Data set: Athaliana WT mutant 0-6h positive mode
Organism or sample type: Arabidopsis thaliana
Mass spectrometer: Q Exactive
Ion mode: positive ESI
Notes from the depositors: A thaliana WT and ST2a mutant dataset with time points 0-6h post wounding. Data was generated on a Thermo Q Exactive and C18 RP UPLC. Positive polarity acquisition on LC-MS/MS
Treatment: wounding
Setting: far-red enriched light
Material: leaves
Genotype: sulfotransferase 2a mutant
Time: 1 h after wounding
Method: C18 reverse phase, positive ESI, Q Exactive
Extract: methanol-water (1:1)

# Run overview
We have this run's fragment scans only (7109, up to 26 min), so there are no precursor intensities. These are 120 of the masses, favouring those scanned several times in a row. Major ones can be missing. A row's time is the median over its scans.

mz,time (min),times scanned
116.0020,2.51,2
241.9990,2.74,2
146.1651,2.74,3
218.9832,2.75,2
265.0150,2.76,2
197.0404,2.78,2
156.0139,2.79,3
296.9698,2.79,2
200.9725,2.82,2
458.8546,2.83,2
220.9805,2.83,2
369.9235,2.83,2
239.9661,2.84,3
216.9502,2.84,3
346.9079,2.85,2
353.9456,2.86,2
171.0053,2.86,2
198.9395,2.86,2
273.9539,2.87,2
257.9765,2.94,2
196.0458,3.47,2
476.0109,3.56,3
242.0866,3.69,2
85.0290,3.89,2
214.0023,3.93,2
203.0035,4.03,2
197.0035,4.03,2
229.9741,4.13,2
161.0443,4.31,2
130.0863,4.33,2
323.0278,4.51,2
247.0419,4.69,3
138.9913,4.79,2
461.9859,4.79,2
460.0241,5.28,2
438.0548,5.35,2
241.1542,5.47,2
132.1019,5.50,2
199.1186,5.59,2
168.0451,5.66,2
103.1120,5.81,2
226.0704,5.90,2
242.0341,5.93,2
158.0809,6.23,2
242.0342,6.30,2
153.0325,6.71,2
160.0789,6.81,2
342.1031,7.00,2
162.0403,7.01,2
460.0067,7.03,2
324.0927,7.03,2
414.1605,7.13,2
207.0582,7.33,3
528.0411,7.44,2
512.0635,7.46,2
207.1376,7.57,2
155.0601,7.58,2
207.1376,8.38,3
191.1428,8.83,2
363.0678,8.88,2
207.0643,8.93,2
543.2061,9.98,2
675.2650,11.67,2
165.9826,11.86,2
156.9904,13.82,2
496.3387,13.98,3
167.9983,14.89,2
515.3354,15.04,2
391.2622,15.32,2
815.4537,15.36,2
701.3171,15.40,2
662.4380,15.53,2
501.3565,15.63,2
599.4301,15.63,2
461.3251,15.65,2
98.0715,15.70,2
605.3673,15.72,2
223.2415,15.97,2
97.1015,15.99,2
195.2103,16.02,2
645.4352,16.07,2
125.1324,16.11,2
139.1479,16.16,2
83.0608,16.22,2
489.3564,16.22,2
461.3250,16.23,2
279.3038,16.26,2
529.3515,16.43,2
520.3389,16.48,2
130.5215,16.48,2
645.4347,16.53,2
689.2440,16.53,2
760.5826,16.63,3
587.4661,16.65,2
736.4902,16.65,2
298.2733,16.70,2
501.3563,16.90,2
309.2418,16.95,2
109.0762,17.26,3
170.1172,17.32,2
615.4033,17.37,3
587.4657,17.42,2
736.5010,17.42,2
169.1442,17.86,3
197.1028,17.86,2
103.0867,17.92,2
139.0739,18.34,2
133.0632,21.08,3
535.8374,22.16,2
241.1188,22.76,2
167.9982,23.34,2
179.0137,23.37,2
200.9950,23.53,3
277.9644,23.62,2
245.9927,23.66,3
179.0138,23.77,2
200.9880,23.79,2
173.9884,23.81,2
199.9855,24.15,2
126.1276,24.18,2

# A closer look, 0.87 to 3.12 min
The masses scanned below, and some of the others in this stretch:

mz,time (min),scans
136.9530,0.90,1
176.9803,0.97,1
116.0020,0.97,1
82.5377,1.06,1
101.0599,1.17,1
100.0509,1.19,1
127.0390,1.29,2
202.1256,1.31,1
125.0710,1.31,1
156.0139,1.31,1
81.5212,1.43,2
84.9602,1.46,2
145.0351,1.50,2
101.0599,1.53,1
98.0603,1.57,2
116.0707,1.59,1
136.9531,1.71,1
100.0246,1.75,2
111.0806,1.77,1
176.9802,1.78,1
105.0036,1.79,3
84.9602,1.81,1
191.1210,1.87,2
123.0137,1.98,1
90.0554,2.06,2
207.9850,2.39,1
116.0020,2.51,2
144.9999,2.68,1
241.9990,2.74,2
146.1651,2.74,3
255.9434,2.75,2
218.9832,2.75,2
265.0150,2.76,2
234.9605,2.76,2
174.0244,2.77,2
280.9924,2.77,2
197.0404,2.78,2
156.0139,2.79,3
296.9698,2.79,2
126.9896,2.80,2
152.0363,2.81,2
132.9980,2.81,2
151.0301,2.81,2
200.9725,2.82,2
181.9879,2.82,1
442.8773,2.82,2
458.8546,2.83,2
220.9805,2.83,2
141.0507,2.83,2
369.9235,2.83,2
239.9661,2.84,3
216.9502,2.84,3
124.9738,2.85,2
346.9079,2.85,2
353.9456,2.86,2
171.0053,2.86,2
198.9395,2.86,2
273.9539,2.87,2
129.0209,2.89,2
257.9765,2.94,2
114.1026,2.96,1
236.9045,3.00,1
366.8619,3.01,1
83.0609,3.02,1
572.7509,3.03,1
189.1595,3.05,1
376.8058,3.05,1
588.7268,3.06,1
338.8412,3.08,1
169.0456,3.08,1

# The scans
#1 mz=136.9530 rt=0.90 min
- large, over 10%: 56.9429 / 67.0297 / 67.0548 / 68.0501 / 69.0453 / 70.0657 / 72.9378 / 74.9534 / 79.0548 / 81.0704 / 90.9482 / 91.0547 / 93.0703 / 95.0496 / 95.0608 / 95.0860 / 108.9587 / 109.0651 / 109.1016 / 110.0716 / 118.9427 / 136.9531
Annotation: Likely iron adduct ion: FeCH5O4+.

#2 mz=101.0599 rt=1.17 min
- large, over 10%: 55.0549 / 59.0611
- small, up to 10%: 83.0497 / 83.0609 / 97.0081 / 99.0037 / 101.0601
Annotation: Losses from the precursor: CH2O2 to 55.0549. Small ions: 59.0611 C2H7N2+, 55.0549 C4H7+. No formula scored well. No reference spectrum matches.

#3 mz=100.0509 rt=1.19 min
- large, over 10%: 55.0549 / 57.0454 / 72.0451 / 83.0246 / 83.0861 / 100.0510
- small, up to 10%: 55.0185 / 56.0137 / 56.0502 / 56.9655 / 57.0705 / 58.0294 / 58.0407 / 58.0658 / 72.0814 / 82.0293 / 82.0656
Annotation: Tentative composition C3H6N3O+.
Peak formulas, by exact mass:
  m/z 56.0137 C2H2NO+
  m/z 57.0454 C2H5N2+
  m/z 83.0246 C3H3N2O+
  m/z 100.0510 C3H6N3O+ precursor

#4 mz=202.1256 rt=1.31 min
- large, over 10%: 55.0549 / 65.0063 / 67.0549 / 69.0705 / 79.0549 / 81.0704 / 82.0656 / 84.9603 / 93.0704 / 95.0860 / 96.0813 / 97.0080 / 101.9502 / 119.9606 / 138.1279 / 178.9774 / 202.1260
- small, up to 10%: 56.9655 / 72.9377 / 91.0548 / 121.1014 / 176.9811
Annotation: [M+H]+ of C10H19NOS; probably 9-methanesulfinylnonanenitrile, C[S+]([O-])CCCCCCCCC#N or a near isomer.
Peak formulas, by exact mass:
  m/z 55.0549 C4H7+
  m/z 65.0063 CH5OS+
  m/z 67.0549 C5H7+
  m/z 69.0705 C5H9+
  m/z 79.0549 C6H7+
  m/z 81.0704 C6H9+
  m/z 82.0656 C5H8N+
  m/z 91.0548 C7H7+
  m/z 93.0704 C7H9+
  m/z 95.0860 C7H11+
  m/z 96.0813 C6H10N+
  m/z 121.1014 C9H13+
  m/z 138.1279 C9H16N+
  m/z 202.1260 C10H20NOS+ precursor
Ranked candidates for C10H19NOS [M+H]+:
  9-methanesulfinylnonanenitrile, C[S+]([O-])CCCCCCCCC#N: 0.35
  not listed: 0.65

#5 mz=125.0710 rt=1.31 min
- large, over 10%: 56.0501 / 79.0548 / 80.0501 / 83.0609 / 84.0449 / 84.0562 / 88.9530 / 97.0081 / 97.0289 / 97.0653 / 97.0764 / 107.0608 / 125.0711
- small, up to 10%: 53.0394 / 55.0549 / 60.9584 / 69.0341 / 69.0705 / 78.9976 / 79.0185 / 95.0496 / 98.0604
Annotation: Tentative composition C6H9N2O+.
Peak formulas, by exact mass:
  m/z 53.0394 C4H5+
  m/z 55.0549 C4H7+
  m/z 56.0501 C3H6N+
  m/z 69.0341 C4H5O+
  m/z 69.0705 C5H9+
  m/z 79.0185 C5H3O+
  m/z 80.0501 C5H6N+
  m/z 83.0609 C4H7N2+
  m/z 84.0449 C4H6NO+
  m/z 97.0764 C5H9N2+
  m/z 98.0604 C5H8NO+
  m/z 107.0608 C6H7N2+
  m/z 125.0711 C6H9N2O+ precursor

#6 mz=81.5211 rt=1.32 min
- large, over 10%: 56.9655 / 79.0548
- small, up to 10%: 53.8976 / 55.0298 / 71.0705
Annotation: No formula scored well. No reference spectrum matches.

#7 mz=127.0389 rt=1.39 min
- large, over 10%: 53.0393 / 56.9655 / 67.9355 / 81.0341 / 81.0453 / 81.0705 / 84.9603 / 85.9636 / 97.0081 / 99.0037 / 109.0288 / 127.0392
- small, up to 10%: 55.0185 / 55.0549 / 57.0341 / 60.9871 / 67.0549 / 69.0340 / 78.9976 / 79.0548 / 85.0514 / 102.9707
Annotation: Composition C6H7O3+; not identified further.

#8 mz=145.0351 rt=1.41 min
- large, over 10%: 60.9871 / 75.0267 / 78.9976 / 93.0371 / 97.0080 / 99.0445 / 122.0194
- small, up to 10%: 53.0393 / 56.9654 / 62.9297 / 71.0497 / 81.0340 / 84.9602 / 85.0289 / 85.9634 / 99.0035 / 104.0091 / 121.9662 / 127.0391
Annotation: No formula scored well. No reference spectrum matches.

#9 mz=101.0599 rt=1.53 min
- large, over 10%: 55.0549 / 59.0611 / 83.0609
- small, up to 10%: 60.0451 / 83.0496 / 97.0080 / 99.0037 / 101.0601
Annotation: Losses from the precursor: CH2O2 to 55.0549. Small ions: 59.0611 C2H7N2+, 55.0549 C4H7+. No formula scored well. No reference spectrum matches.

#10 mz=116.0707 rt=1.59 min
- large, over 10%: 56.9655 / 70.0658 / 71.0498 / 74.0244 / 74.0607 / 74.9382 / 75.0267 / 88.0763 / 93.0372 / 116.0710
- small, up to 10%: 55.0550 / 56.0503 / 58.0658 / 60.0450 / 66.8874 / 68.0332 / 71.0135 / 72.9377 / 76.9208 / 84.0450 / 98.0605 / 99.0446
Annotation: Ion C5H10NO2+, likely [M+H]+ of C5H9NO2; structure open.

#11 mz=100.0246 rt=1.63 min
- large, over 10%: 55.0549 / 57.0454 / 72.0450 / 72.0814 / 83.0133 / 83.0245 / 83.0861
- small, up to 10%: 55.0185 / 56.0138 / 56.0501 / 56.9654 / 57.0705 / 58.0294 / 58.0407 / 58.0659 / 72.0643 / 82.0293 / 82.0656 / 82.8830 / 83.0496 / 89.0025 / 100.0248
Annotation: No formula scored well. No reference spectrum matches.

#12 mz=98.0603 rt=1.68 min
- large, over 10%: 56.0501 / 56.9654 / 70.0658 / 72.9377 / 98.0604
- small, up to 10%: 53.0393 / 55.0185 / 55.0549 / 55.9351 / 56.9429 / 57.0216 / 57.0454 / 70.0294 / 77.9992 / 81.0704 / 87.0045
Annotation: Tentative composition C5H8NO+. This scan alone may not settle the call.

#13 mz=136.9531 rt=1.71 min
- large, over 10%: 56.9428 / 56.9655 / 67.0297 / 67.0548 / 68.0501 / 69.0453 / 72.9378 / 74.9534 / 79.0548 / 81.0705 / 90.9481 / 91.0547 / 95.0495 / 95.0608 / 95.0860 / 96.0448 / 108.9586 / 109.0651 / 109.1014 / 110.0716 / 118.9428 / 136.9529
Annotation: Likely iron adduct ion: FeCH5O4+.

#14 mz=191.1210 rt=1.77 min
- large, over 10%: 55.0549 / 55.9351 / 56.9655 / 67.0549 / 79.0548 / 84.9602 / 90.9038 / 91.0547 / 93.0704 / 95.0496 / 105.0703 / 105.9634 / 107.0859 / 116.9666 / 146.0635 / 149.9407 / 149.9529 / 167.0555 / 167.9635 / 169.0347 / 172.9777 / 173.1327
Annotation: Losses from the precursor: C2H7N to 146.0635. Small ions: 55.0549 C4H7+. No formula scored well. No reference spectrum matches.

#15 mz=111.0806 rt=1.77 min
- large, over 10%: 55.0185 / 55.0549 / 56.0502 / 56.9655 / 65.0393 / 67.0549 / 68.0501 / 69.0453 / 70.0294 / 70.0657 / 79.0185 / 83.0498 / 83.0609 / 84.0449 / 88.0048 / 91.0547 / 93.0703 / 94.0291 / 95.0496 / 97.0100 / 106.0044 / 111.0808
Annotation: Losses from the precursor: H2O to 93.0703, C2H4 to 83.0498, C2H6O to 65.0393, C4H8 to 55.0185. Small ions: 95.0496 C6H7O+, 93.0703 C7H9+, 83.0609 C4H7N2+, 83.0498 C5H7O+, 70.0657 C4H8N+, 69.0453 C3H5N2+, 68.0501 C4H6N+, 67.0549 C5H7+, 65.0393 C5H5+, 56.0502 C3H6N+, 55.0549 C4H7+, 55.0185 C3H3O+. Commonly read as 70.0657 (proline immonium), though other structures fit. No formula scored well. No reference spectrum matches.

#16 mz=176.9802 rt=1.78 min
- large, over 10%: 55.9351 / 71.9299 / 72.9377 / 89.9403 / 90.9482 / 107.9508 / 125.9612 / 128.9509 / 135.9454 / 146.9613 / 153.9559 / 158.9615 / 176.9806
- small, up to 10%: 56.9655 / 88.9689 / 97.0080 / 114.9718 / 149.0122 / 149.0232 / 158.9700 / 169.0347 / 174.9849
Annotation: Likely inorganic or metal-containing ion.

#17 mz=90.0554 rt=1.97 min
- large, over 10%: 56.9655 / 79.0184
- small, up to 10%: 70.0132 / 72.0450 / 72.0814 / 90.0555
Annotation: Tentative composition C3H8NO2+. Some main peaks are unassigned, so the spectrum may be mixed.

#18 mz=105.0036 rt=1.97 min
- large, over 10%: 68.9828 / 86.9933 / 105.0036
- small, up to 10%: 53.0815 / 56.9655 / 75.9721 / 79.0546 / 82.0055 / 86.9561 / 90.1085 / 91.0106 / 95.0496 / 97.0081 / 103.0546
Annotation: Likely magnesium adduct ion: MgCH5O4+. This scan alone may not settle the call.

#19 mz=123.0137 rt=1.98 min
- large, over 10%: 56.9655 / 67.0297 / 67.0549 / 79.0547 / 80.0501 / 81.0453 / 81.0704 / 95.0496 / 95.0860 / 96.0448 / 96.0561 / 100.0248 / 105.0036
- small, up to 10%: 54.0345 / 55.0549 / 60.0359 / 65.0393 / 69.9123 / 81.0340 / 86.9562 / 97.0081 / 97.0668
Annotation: Likely magnesium adduct ion: MgC2H6NO2Na+. This scan alone may not settle the call.

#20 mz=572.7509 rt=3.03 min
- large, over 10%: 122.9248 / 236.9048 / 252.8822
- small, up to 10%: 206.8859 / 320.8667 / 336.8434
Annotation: Likely inorganic or metal-containing ion.

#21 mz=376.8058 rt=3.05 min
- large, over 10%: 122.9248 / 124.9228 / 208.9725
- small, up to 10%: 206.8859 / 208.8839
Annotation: Likely inorganic or metal-containing ion.

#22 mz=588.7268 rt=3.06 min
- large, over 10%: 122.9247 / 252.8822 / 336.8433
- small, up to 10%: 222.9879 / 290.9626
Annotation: Likely inorganic or metal-containing ion.

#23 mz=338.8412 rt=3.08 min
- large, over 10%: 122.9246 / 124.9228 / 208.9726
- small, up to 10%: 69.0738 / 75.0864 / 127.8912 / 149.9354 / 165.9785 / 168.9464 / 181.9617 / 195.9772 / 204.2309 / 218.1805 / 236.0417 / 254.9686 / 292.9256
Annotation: Likely inorganic or metal-containing ion.

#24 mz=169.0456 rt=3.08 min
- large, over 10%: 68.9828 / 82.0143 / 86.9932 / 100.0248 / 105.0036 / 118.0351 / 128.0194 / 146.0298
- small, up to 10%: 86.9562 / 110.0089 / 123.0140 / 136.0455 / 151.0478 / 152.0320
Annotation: Likely magnesium adduct ion: MgC5H9N2O3+.

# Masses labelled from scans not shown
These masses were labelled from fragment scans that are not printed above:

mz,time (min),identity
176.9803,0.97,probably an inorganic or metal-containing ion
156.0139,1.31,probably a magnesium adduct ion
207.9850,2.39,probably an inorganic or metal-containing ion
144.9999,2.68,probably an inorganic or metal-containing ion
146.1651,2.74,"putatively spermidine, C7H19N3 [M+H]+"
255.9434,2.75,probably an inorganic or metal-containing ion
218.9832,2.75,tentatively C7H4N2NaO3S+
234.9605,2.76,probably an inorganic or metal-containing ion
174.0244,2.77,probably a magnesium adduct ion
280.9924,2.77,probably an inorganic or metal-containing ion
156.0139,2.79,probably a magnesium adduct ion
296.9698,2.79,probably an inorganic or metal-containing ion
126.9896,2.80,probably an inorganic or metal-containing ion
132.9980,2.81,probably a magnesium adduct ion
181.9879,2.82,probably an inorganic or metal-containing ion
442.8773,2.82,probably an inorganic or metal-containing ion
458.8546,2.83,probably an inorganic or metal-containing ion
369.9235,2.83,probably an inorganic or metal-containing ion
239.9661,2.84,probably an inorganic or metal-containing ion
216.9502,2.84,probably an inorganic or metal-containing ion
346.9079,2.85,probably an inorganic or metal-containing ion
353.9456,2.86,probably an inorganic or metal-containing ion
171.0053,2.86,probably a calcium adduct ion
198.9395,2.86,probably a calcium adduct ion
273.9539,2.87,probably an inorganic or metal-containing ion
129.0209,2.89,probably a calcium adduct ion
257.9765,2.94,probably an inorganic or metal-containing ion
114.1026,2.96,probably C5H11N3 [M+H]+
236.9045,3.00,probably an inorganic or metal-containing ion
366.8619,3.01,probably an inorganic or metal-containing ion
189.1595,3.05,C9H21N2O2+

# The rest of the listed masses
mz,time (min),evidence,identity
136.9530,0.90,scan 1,probably an iron adduct ion
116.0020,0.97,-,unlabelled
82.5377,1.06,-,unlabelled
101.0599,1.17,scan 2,unlabelled
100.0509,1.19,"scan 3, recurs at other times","tentatively C3H6N3O+ (perhaps background, or a peak's tail)"
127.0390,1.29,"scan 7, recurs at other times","probably C6H7O3+ (perhaps background, or a peak's tail)"
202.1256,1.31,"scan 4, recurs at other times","likely 9-methanesulfinylnonanenitrile or an isomer, C10H19NOS [M+H]+ (perhaps background, or a peak's tail)"
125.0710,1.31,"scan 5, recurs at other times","tentatively C6H9N2O+ (perhaps background, or a peak's tail)"
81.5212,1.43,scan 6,unlabelled
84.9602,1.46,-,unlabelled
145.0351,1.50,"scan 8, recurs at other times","unlabelled (perhaps background, or a peak's tail)"
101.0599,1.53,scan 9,unlabelled
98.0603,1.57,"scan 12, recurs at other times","tentatively C5H8NO+ (perhaps background, or a peak's tail)"
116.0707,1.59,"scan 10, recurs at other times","probably C5H9NO2 [M+H]+ (perhaps background, or a peak's tail)"
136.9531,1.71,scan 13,probably an iron adduct ion
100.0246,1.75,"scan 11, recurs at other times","unlabelled (perhaps background, or a peak's tail)"
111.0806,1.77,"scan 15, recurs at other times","unlabelled (perhaps background, or a peak's tail)"
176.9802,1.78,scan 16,probably an inorganic or metal-containing ion
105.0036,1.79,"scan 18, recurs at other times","probably a magnesium adduct ion (perhaps background, or a peak's tail)"
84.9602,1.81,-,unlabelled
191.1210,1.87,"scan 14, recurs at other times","unlabelled (perhaps background, or a peak's tail)"
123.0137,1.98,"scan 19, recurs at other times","probably a magnesium adduct ion (perhaps background, or a peak's tail)"
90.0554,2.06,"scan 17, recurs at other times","tentatively C3H8NO2+ (the spectrum may be mixed) (perhaps background, or a peak's tail)"
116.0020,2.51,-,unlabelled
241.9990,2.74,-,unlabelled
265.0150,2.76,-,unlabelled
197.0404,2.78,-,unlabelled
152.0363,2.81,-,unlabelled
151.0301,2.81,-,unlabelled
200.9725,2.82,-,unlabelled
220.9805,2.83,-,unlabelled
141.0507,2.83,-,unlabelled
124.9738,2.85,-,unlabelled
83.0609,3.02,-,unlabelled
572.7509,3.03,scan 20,probably an inorganic or metal-containing ion
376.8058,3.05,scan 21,probably an inorganic or metal-containing ion
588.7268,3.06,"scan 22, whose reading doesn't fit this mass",unlabelled
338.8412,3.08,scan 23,probably an inorganic or metal-containing ion
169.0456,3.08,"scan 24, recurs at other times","probably a magnesium adduct ion (perhaps background, or a peak's tail)"